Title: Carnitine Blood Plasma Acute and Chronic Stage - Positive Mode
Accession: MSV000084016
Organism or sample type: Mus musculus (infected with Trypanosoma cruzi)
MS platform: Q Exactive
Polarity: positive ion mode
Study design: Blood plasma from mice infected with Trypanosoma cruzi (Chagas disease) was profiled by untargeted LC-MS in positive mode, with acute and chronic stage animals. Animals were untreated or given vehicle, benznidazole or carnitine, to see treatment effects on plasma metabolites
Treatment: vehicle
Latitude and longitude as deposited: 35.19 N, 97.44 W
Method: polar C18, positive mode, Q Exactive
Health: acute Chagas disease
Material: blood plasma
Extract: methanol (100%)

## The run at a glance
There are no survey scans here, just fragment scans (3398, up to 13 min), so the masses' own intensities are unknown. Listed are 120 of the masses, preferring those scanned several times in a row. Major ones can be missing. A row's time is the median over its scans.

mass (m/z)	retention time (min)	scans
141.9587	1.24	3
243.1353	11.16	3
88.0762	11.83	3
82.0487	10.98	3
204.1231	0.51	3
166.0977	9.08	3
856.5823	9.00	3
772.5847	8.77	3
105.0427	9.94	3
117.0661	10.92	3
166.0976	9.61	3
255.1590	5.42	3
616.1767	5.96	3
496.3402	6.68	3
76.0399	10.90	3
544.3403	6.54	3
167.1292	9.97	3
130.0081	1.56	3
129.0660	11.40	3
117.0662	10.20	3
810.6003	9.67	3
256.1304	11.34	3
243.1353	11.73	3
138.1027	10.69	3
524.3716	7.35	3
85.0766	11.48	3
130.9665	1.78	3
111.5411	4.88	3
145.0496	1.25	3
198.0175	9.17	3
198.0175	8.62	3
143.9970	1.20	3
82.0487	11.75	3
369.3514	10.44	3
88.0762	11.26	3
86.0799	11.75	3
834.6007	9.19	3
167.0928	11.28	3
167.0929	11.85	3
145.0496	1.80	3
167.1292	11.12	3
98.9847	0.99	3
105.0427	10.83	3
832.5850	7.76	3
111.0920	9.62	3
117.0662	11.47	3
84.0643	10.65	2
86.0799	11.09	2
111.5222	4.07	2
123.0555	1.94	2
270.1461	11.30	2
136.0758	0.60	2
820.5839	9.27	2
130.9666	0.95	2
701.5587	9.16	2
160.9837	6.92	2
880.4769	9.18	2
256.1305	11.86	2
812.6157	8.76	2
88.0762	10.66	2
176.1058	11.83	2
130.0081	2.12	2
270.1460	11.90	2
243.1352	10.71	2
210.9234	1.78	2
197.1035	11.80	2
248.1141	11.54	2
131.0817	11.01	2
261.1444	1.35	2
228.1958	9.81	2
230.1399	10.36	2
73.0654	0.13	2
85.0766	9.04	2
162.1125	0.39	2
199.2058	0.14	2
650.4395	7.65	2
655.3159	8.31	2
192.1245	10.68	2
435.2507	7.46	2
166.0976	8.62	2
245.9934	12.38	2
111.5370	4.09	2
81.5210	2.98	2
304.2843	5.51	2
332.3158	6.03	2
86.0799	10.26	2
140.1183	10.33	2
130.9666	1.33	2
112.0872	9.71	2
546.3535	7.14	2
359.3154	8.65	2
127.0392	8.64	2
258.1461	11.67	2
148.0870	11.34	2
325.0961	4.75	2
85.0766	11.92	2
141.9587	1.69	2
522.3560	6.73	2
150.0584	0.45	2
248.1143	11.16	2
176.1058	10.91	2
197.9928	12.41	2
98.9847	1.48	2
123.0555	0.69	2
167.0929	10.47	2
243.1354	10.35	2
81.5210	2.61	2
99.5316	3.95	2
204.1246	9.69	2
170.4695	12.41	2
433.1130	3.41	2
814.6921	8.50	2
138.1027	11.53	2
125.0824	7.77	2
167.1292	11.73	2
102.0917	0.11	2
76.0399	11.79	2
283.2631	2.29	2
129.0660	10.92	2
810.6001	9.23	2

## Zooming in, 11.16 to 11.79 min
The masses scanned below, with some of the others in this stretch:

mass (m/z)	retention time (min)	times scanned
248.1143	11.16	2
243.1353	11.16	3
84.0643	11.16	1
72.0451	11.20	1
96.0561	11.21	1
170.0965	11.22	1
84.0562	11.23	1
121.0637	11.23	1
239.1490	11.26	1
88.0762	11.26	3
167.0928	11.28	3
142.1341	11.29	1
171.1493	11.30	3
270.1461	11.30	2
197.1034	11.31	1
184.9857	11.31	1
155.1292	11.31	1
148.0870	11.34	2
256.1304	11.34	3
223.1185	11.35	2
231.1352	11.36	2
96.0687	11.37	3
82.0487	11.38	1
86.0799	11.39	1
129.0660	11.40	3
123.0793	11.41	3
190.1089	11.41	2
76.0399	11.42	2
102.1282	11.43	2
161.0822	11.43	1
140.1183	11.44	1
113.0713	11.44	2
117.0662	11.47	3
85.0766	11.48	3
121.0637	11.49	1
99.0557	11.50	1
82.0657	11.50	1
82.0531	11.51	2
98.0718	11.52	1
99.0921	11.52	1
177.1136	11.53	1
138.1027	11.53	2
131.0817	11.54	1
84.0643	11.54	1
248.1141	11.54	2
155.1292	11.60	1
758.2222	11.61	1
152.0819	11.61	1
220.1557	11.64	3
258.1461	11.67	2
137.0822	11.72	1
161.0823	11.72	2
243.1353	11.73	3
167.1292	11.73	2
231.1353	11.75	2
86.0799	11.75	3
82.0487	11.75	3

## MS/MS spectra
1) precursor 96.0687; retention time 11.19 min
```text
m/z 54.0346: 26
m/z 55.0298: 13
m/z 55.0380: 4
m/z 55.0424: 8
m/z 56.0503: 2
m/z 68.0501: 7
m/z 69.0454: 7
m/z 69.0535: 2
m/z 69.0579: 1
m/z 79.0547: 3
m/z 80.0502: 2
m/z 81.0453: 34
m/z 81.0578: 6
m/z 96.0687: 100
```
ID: Fragments with one fitting formula: 81.0453 C4H5N2+, 69.0454 C3H5N2+, 68.0501 C4H6N+, 56.0503 C3H6N+, 55.0298 C2H3N2+, 54.0346 C3H4N+.

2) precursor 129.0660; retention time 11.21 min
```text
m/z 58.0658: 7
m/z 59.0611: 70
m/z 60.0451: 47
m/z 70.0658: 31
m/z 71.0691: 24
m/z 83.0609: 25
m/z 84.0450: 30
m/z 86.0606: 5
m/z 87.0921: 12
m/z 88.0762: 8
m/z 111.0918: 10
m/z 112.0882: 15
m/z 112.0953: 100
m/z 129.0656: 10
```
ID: Composition C5H9N2O2+; not identified further.
Peaks:
129.0656 C5H9N2O2+ precursor
86.0606 C4H8NO+ loss of HNCO
84.0450 C4H6NO+ loss of CH3NO
83.0609 C4H7N2+ loss of CH2O2
70.0658 C4H8N+ loss of CHNO2
60.0451 C2H6NO+ loss of C3H3NO
59.0611 C2H7N2+ loss of C3H2O2
58.0658 C3H8N+ loss of C2HNO2

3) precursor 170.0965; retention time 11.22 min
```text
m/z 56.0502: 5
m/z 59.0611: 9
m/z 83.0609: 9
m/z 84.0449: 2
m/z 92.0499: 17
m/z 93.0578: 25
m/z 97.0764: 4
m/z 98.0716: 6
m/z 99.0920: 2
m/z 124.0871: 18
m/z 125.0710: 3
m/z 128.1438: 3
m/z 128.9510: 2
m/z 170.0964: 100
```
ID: Composition C12H12N+; not identified further.

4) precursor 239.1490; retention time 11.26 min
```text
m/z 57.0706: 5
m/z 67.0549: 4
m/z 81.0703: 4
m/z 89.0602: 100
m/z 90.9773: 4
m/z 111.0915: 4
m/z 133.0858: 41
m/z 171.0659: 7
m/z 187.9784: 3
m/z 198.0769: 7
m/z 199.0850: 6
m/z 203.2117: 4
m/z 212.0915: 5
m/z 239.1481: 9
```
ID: [M+H]+ of C10H22O6, probably pentaethylene glycol, OCCOCCOCCOCCOCCO.
Peaks:
239.1481 C10H23O6+ precursor
133.0858 C6H13O3+
89.0602 C4H9O2+
81.0703 C6H9+
67.0549 C5H7+
57.0706 C4H9+
Structure candidates for C10H22O6 [M+H]+, most likely first:
pentaethylene glycol, OCCOCCOCCOCCOCCO 0.87
other 0.13

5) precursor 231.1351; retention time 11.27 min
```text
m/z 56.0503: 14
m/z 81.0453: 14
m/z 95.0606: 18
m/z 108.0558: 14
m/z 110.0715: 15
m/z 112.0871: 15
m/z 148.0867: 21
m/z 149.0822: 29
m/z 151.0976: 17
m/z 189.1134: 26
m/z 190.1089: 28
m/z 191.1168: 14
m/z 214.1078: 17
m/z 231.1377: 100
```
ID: Tentative formulas, best first: C11H15N6+, score 0.63. Under C11H15N6+: fragment formulas: 190.1089 C9H12N5+, 189.1134 C10H13N4+, 151.0976 C7H11N4+, 149.0822 C7H9N4+, 148.0867 C8H10N3+, 112.0871 C5H10N3+, 110.0715 C5H8N3+, 108.0558 C5H6N3+, 95.0606 C5H7N2+, 81.0453 C4H5N2+, 56.0503 C3H6N+.

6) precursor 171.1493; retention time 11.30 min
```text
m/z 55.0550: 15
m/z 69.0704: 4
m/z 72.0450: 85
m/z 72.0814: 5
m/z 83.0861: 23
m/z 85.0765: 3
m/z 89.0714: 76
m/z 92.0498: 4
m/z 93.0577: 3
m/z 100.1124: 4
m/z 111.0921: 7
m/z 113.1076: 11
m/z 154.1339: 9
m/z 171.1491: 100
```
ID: Ion C9H19N2O+, likely [M+H]+ of C9H18N2O; structure open.
Peaks:
171.1491 C9H19N2O+ precursor
113.1076 C6H13N2+ loss of C3H6O
111.0921 C6H11N2+ loss of C3H8O
100.1124 C6H14N+ loss of C3H5NO
92.0498 C6H6N+
89.0714 C3H9N2O+ loss of C6H10
83.0861 C6H11+ loss of C3H8N2O
72.0814 C4H10N+ loss of C5H9NO
72.0450 C3H6NO+ loss of C6H13N
69.0704 C5H9+
55.0550 C4H7+
Structure candidates for C9H18N2O [M+H]+, most likely first:
3-Cyclohexyl-1,1-dimethylurea, CN(C)C(=O)NC1CCCCC1 0.27
other 0.73

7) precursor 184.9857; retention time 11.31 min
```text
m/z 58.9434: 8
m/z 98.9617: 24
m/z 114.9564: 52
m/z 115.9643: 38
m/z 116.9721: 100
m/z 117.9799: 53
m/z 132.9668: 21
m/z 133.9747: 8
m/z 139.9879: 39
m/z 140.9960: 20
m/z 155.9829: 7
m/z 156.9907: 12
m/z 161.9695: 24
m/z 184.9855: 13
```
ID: Reads as inorganic or metal-containing ion.

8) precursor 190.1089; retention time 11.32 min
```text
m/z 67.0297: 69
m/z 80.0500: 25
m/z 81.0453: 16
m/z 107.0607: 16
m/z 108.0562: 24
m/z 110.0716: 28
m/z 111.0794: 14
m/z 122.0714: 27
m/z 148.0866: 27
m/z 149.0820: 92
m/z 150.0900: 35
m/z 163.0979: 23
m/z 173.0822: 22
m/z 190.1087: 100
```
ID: Composition C9H12N5+; not identified further. A better scan would help confirm this.
Peaks:
190.1087 C9H12N5+ precursor
173.0822 C9H9N4+ loss of NH3
163.0979 C8H11N4+ loss of HCN
150.0900 C7H10N4+•
149.0820 C7H9N4+ loss of C2H3N
148.0866 C8H10N3+ loss of CH2N2
122.0714 C6H8N3+ loss of C3H4N2
110.0716 C5H8N3+ loss of C4H4N2
108.0562 C5H6N3+ loss of C4H6N2
107.0607 C6H7N2+ loss of C3H5N3
81.0453 C4H5N2+
80.0500 C5H6N+
67.0297 C3H3N2+

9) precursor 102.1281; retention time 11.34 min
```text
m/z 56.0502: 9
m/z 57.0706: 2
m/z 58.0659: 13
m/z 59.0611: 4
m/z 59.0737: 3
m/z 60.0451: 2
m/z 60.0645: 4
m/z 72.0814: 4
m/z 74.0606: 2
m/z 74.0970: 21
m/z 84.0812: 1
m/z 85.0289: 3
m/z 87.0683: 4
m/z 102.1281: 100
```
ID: Tentatively Triethylamine, CCN(CC)CC (C6H15N, [M+H]+). Likely class: Organonitrogen compounds.
Peaks:
102.1281 C6H16N+ precursor
74.0970 C4H12N+ loss of C2H4
72.0814 C4H10N+ loss of C2H6
58.0659 C3H8N+ loss of C3H8
57.0706 C4H9+ loss of C2H7N
Structure candidates for C6H15N [M+H]+, most likely first:
Triethylamine, CCN(CC)CC 0.59
N,N-dimethylbutylamine, CCCCN(C)C 0.04
hexylamine, CCCCCCN 0.03
other 0.34

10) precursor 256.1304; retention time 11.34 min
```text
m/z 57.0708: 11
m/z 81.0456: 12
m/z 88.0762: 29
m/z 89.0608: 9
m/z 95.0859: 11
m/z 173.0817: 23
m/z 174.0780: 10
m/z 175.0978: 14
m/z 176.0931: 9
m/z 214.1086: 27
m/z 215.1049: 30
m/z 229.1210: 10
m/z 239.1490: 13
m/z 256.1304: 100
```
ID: Tentative composition C12H14N7+. A better scan would help confirm this.
Peaks:
256.1304 C12H14N7+ precursor
229.1210 C11H13N6+ loss of HCN
215.1049 C10H11N6+ loss of C2H3N
214.1086 C11H12N5+ loss of CH2N2
176.0931 C8H10N5+ loss of C4H4N2
175.0978 C9H11N4+ loss of C3H3N3
174.0780 C8H8N5+ loss of C4H6N2
95.0859 C7H11+
81.0456 C4H5N2+
57.0708 C4H9+

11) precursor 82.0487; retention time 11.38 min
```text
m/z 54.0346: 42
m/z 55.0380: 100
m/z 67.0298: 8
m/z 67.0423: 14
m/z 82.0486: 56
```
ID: Neutral losses: HCN to 55.0380.

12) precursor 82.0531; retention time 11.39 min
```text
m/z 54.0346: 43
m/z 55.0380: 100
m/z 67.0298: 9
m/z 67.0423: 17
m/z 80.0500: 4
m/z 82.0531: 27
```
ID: Fragments with one fitting formula: 67.0298 C3H3N2+, 54.0346 C3H4N+.

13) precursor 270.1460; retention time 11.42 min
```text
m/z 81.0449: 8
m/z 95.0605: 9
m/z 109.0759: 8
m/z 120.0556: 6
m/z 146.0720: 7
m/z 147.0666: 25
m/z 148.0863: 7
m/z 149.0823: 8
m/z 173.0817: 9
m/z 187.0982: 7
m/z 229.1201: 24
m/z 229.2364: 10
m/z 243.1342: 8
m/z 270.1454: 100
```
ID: Fragments with one fitting formula: 120.0556 C6H6N3+, 109.0759 C6H9N2+, 95.0605 C5H7N2+, 81.0449 C4H5N2+.

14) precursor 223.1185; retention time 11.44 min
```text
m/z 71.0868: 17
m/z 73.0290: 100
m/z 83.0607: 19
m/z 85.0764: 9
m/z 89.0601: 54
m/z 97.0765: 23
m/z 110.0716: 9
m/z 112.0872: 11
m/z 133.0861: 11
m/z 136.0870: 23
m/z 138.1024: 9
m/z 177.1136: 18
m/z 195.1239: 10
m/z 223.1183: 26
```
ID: [M+H]+ of C9H18O6, probably 2-[2-[2-(2-hydroxyethoxy)ethoxy]ethoxy]ethyl formate, O=COCCOCCOCCOCCO.
Peaks:
223.1183 C9H19O6+ precursor
195.1239 C8H19O5+ loss of CO
177.1136 C8H17O4+ loss of CH2O2
133.0861 C6H13O3+ loss of C3H6O3
89.0601 C4H9O2+
73.0290 C3H5O2+
Structure candidates for C9H18O6 [M+H]+, most likely first:
2-[2-[2-(2-hydroxyethoxy)ethoxy]ethoxy]ethyl formate, O=COCCOCCOCCOCCO 0.75
other 0.25

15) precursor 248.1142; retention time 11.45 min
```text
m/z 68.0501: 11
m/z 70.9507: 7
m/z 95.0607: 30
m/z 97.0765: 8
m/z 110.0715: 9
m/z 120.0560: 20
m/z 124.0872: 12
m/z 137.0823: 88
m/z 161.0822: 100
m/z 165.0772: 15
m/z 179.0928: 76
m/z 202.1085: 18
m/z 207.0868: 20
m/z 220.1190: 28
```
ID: Tentative composition C11H14N5O2+.
Peaks:
220.1190 C10H14N5O+ loss of CO
202.1085 C10H12N5+ loss of CH2O2
179.0928 C8H11N4O+ loss of C3H3NO
165.0772 C7H9N4O+ loss of C4H5NO
161.0822 C8H9N4+ loss of C3H5NO2
137.0823 C6H9N4+
124.0872 C6H10N3+
120.0560 C6H6N3+
110.0715 C5H8N3+
97.0765 C5H9N2+
95.0607 C5H7N2+
68.0501 C4H6N+

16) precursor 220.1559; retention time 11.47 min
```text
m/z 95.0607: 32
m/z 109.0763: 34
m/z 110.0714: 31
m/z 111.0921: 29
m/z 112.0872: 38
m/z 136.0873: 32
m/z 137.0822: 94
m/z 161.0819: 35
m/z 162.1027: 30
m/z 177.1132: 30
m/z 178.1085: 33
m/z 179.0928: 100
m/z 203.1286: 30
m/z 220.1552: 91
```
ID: Tentative composition C11H18N5+.
Peaks:
220.1552 C11H18N5+ precursor
178.1085 C8H12N5+ loss of C3H6
162.1027 C9H12N3+ loss of C2H6N2
161.0819 C8H9N4+ loss of C3H9N
137.0822 C6H9N4+ loss of C5H9N
136.0873 C7H10N3+ loss of C4H8N2
112.0872 C5H10N3+
111.0921 C6H11N2+
110.0714 C5H8N3+
109.0763 C6H9N2+
95.0607 C5H7N2+

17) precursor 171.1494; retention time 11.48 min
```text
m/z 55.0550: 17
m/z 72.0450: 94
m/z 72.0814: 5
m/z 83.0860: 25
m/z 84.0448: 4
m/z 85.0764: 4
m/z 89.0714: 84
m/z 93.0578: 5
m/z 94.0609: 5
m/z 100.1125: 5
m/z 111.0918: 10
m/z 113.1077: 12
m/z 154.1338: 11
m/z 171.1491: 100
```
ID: Ion C9H19N2O+, likely [M+H]+ of C9H18N2O; structure open.
Peaks:
171.1491 C9H19N2O+ precursor
113.1077 C6H13N2+ loss of C3H6O
111.0918 C6H11N2+ loss of C3H8O
100.1125 C6H14N+ loss of C3H5NO
89.0714 C3H9N2O+ loss of C6H10
85.0764 C4H9N2+ loss of C5H10O
84.0448 C4H6NO+ loss of C5H13N
83.0860 C6H11+ loss of C3H8N2O
72.0814 C4H10N+ loss of C5H9NO
72.0450 C3H6NO+ loss of C6H13N
55.0550 C4H7+
Structure candidates for C9H18N2O [M+H]+, most likely first:
3-Cyclohexyl-1,1-dimethylurea, CN(C)C(=O)NC1CCCCC1 0.27
other 0.73

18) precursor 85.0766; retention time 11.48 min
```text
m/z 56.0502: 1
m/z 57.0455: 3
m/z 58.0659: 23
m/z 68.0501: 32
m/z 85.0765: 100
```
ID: Ion C4H9N2+, likely [M+H]+ of C4H8N2; structure open.
Peaks:
85.0765 C4H9N2+ precursor
68.0501 C4H6N+ loss of NH3
58.0659 C3H8N+ loss of HCN
57.0455 C2H5N2+ loss of C2H4
Structure candidates for C4H8N2 [M+H]+, most likely first:
4-aminobutanenitrile, N#CCCCN 0.11
2-methylpropane-1,3-diimine, CC(C=N)C=N 0.04
other 0.85

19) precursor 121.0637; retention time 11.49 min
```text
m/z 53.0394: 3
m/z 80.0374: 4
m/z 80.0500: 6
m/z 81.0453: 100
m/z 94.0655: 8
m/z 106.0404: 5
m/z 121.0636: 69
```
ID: Fragments with one fitting formula: 81.0453 C4H5N2+, 80.0500 C5H6N+.

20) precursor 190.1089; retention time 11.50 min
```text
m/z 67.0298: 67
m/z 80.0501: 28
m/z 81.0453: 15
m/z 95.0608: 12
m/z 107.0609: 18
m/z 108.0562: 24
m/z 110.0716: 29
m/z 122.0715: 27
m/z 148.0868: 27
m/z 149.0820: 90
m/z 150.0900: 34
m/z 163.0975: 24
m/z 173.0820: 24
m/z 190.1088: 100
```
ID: Composition C9H12N5+; not identified further. A better scan would help confirm this.
Peaks:
190.1088 C9H12N5+ precursor
173.0820 C9H9N4+ loss of NH3
163.0975 C8H11N4+ loss of HCN
150.0900 C7H10N4+•
149.0820 C7H9N4+ loss of C2H3N
148.0868 C8H10N3+ loss of CH2N2
122.0715 C6H8N3+ loss of C3H4N2
110.0716 C5H8N3+ loss of C4H4N2
108.0562 C5H6N3+ loss of C4H6N2
107.0609 C6H7N2+ loss of C3H5N3
95.0608 C5H7N2+ loss of C4H5N3
81.0453 C4H5N2+
80.0501 C5H6N+
67.0298 C3H3N2+

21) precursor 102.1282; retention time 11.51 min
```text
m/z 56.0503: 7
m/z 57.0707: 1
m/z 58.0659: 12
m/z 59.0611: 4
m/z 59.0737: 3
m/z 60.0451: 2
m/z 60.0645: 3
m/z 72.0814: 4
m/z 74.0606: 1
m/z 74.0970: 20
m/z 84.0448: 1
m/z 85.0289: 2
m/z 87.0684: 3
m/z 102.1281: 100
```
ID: [M+H]+ of C6H15N, probably Triethylamine, CCN(CC)CC. Likely class: Organonitrogen compounds.
Peaks:
102.1281 C6H16N+ precursor
74.0970 C4H12N+ loss of C2H4
72.0814 C4H10N+ loss of C2H6
58.0659 C3H8N+ loss of C3H8
57.0707 C4H9+ loss of C2H7N
Structure candidates for C6H15N [M+H]+, most likely first:
Triethylamine, CCN(CC)CC 0.75
other 0.25

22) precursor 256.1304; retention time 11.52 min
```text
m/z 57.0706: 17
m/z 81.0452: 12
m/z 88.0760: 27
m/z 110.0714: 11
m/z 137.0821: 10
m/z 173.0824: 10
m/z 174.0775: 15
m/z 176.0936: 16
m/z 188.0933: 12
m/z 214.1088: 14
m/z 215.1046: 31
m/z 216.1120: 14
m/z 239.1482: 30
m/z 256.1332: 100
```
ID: Fragments with one fitting formula: 110.0714 C5H8N3+, 88.0760 C4H10NO+, 81.0452 C4H5N2+, 57.0706 C4H9+. Often a marker: 110.0714 (histidine immonium); isomers are possible.

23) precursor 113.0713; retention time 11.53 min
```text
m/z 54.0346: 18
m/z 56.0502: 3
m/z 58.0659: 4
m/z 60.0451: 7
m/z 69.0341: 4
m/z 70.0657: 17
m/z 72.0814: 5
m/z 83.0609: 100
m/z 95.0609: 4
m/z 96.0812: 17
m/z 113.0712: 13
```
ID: Ion C5H9N2O+, likely [M+H]+ of C5H8N2O; structure open.
Peaks:
113.0712 C5H9N2O+ precursor
83.0609 C4H7N2+ loss of CH2O
70.0657 C4H8N+ loss of HNCO
60.0451 C2H6NO+ loss of C3H3N
58.0659 C3H8N+ loss of C2HNO
54.0346 C3H4N+ loss of C2H5NO

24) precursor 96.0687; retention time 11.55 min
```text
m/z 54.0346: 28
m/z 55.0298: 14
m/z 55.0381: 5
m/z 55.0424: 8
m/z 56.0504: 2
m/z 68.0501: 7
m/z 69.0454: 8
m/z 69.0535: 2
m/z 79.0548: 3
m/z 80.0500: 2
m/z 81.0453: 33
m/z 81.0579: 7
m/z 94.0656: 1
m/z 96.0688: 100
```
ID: Fragments with one fitting formula: 81.0453 C4H5N2+, 80.0500 C5H6N+, 69.0454 C3H5N2+, 68.0501 C4H6N+, 56.0504 C3H6N+, 55.0298 C2H3N2+, 54.0346 C3H4N+.

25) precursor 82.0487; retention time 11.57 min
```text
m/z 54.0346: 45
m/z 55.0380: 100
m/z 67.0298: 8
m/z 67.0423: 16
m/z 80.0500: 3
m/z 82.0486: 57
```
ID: Neutral losses: HCN to 55.0380.

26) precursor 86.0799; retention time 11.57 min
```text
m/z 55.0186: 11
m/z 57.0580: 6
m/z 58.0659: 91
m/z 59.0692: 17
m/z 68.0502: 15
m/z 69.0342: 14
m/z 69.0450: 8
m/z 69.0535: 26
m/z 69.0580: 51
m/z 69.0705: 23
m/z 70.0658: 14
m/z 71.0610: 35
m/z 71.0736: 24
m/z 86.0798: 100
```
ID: Neutral losses: NH3 to 69.0535.

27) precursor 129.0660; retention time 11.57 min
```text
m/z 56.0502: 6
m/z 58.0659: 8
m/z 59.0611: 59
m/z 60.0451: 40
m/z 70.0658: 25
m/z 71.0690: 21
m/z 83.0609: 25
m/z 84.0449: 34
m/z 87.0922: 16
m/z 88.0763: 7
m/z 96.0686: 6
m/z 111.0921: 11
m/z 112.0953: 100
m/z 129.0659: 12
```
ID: Composition C5H9N2O2+; not identified further.
Peaks:
129.0659 C5H9N2O2+ precursor
84.0449 C4H6NO+ loss of CH3NO
83.0609 C4H7N2+ loss of CH2O2
70.0658 C4H8N+ loss of CHNO2
60.0451 C2H6NO+ loss of C3H3NO
59.0611 C2H7N2+ loss of C3H2O2
58.0659 C3H8N+ loss of C2HNO2
56.0502 C3H6N+ loss of C2H3NO2

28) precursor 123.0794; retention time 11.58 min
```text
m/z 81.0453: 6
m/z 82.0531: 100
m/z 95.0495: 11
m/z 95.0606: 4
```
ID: Neutral losses: C2H4 to 95.0495. Fragments with one fitting formula: 95.0495 C6H7O+, 81.0453 C4H5N2+.

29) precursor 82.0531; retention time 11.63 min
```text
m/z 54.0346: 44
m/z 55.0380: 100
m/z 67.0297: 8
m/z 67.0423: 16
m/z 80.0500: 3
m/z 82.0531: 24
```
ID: Fragments with one fitting formula: 67.0297 C3H3N2+, 54.0346 C3H4N+.

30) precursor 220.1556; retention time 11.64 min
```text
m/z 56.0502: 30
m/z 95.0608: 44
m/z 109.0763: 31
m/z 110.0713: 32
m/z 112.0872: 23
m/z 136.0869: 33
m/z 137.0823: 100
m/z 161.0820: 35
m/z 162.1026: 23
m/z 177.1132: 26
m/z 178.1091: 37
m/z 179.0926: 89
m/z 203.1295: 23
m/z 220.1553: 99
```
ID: Tentative composition C11H18N5+.
Peaks:
220.1553 C11H18N5+ precursor
203.1295 C11H15N4+ loss of NH3
178.1091 C8H12N5+ loss of C3H6
162.1026 C9H12N3+ loss of C2H6N2
161.0820 C8H9N4+ loss of C3H9N
137.0823 C6H9N4+ loss of C5H9N
136.0869 C7H10N3+ loss of C4H8N2
112.0872 C5H10N3+
110.0713 C5H8N3+
109.0763 C6H9N2+
95.0608 C5H7N2+
56.0502 C3H6N+

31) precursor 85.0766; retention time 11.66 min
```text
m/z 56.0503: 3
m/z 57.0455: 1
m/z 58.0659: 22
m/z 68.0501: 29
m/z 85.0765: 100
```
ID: Ion C4H9N2+, likely [M+H]+ of C4H8N2; structure open.
Peaks:
85.0765 C4H9N2+ precursor
68.0501 C4H6N+ loss of NH3
58.0659 C3H8N+ loss of HCN
57.0455 C2H5N2+ loss of C2H4
56.0503 C3H6N+ loss of CH3N
Structure candidates for C4H8N2 [M+H]+, most likely first:
4-aminobutanenitrile, N#CCCCN 0.11
2-methylpropane-1,3-diimine, CC(C=N)C=N 0.04
other 0.85

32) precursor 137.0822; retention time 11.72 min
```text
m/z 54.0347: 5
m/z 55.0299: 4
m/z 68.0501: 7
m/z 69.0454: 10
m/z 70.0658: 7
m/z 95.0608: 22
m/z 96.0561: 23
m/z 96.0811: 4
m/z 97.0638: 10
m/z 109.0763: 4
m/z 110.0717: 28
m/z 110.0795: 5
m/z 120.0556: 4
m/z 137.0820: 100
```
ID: Composition C6H9N4+; not identified further.
Peaks:
137.0820 C6H9N4+ precursor
120.0556 C6H6N3+ loss of NH3
110.0717 C5H8N3+ loss of HCN
96.0561 C4H6N3+ loss of C2H3N
95.0608 C5H7N2+ loss of CH2N2
70.0658 C4H8N+ loss of C2HN3
69.0454 C3H5N2+ loss of C3H4N2
68.0501 C4H6N+ loss of C2H3N3
55.0299 C2H3N2+ loss of C4H6N2
54.0347 C3H4N+ loss of C3H5N3

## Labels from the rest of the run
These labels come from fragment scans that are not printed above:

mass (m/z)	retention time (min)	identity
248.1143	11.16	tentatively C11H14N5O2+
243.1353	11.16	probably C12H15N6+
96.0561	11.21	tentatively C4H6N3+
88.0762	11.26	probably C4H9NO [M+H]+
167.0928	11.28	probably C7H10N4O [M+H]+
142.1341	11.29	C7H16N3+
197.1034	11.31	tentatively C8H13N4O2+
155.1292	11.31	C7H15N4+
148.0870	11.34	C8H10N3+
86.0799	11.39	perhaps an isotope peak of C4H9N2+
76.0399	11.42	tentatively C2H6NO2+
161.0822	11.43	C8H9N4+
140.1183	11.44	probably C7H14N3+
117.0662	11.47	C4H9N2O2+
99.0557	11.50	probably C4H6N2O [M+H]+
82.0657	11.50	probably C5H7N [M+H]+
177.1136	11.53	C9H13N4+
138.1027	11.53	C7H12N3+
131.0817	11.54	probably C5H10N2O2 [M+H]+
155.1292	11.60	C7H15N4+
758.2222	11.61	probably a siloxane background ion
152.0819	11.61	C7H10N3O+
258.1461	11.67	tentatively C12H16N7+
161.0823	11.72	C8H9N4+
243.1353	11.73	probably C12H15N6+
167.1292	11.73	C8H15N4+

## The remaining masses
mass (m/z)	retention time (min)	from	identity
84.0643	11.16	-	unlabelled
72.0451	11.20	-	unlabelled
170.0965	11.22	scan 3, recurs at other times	probably C12H12N+ (perhaps background, or a peak's tail)
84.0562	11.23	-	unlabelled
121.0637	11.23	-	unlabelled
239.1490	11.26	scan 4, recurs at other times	likely pentaethylene glycol, C10H22O6 [M+H]+, usually a lab contaminant (perhaps background, or a peak's tail)
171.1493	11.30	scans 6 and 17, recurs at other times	probably C9H18N2O [M+H]+ (perhaps background, or a peak's tail)
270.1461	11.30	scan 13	unlabelled
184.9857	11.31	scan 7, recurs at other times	probably an inorganic or metal-containing ion (perhaps background, or a peak's tail)
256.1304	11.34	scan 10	tentatively C12H14N7+
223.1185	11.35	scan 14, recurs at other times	likely 2-[2-[2-(2-hydroxyethoxy)ethoxy]ethoxy]ethyl formate, C9H18O6 [M+H]+, usually a lab contaminant (perhaps background, or a peak's tail)
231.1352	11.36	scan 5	unlabelled
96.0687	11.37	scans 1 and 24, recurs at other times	unlabelled (perhaps background, or a peak's tail)
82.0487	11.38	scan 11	unlabelled
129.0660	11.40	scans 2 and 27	C5H9N2O2+
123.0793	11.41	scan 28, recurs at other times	unlabelled (perhaps background, or a peak's tail)
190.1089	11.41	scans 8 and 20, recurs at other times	probably C9H12N5+ (perhaps background, or a peak's tail)
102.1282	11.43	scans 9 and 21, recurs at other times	likely Triethylamine, C6H15N [M+H]+, usually a lab contaminant (perhaps background, or a peak's tail)
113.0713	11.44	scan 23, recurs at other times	probably C5H8N2O [M+H]+ (perhaps background, or a peak's tail)
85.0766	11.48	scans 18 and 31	probably C4H8N2 [M+H]+
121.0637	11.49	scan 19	unlabelled
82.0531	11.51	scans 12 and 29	unlabelled
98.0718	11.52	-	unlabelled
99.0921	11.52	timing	probably [M+NH4]+ of the molecule that gives 82.0657 (C5H7N)
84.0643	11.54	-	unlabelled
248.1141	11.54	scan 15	tentatively C11H14N5O2+
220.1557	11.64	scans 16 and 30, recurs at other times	tentatively C11H18N5+ (perhaps background, or a peak's tail)
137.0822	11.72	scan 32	C6H9N4+
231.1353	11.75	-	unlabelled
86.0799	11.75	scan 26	unlabelled
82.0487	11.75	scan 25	unlabelled

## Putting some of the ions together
- At 11.50 min, 2 masses probably come from one molecule, C5H7N: 82.0657 [M+H]+ and 99.0921 [M+NH4]+.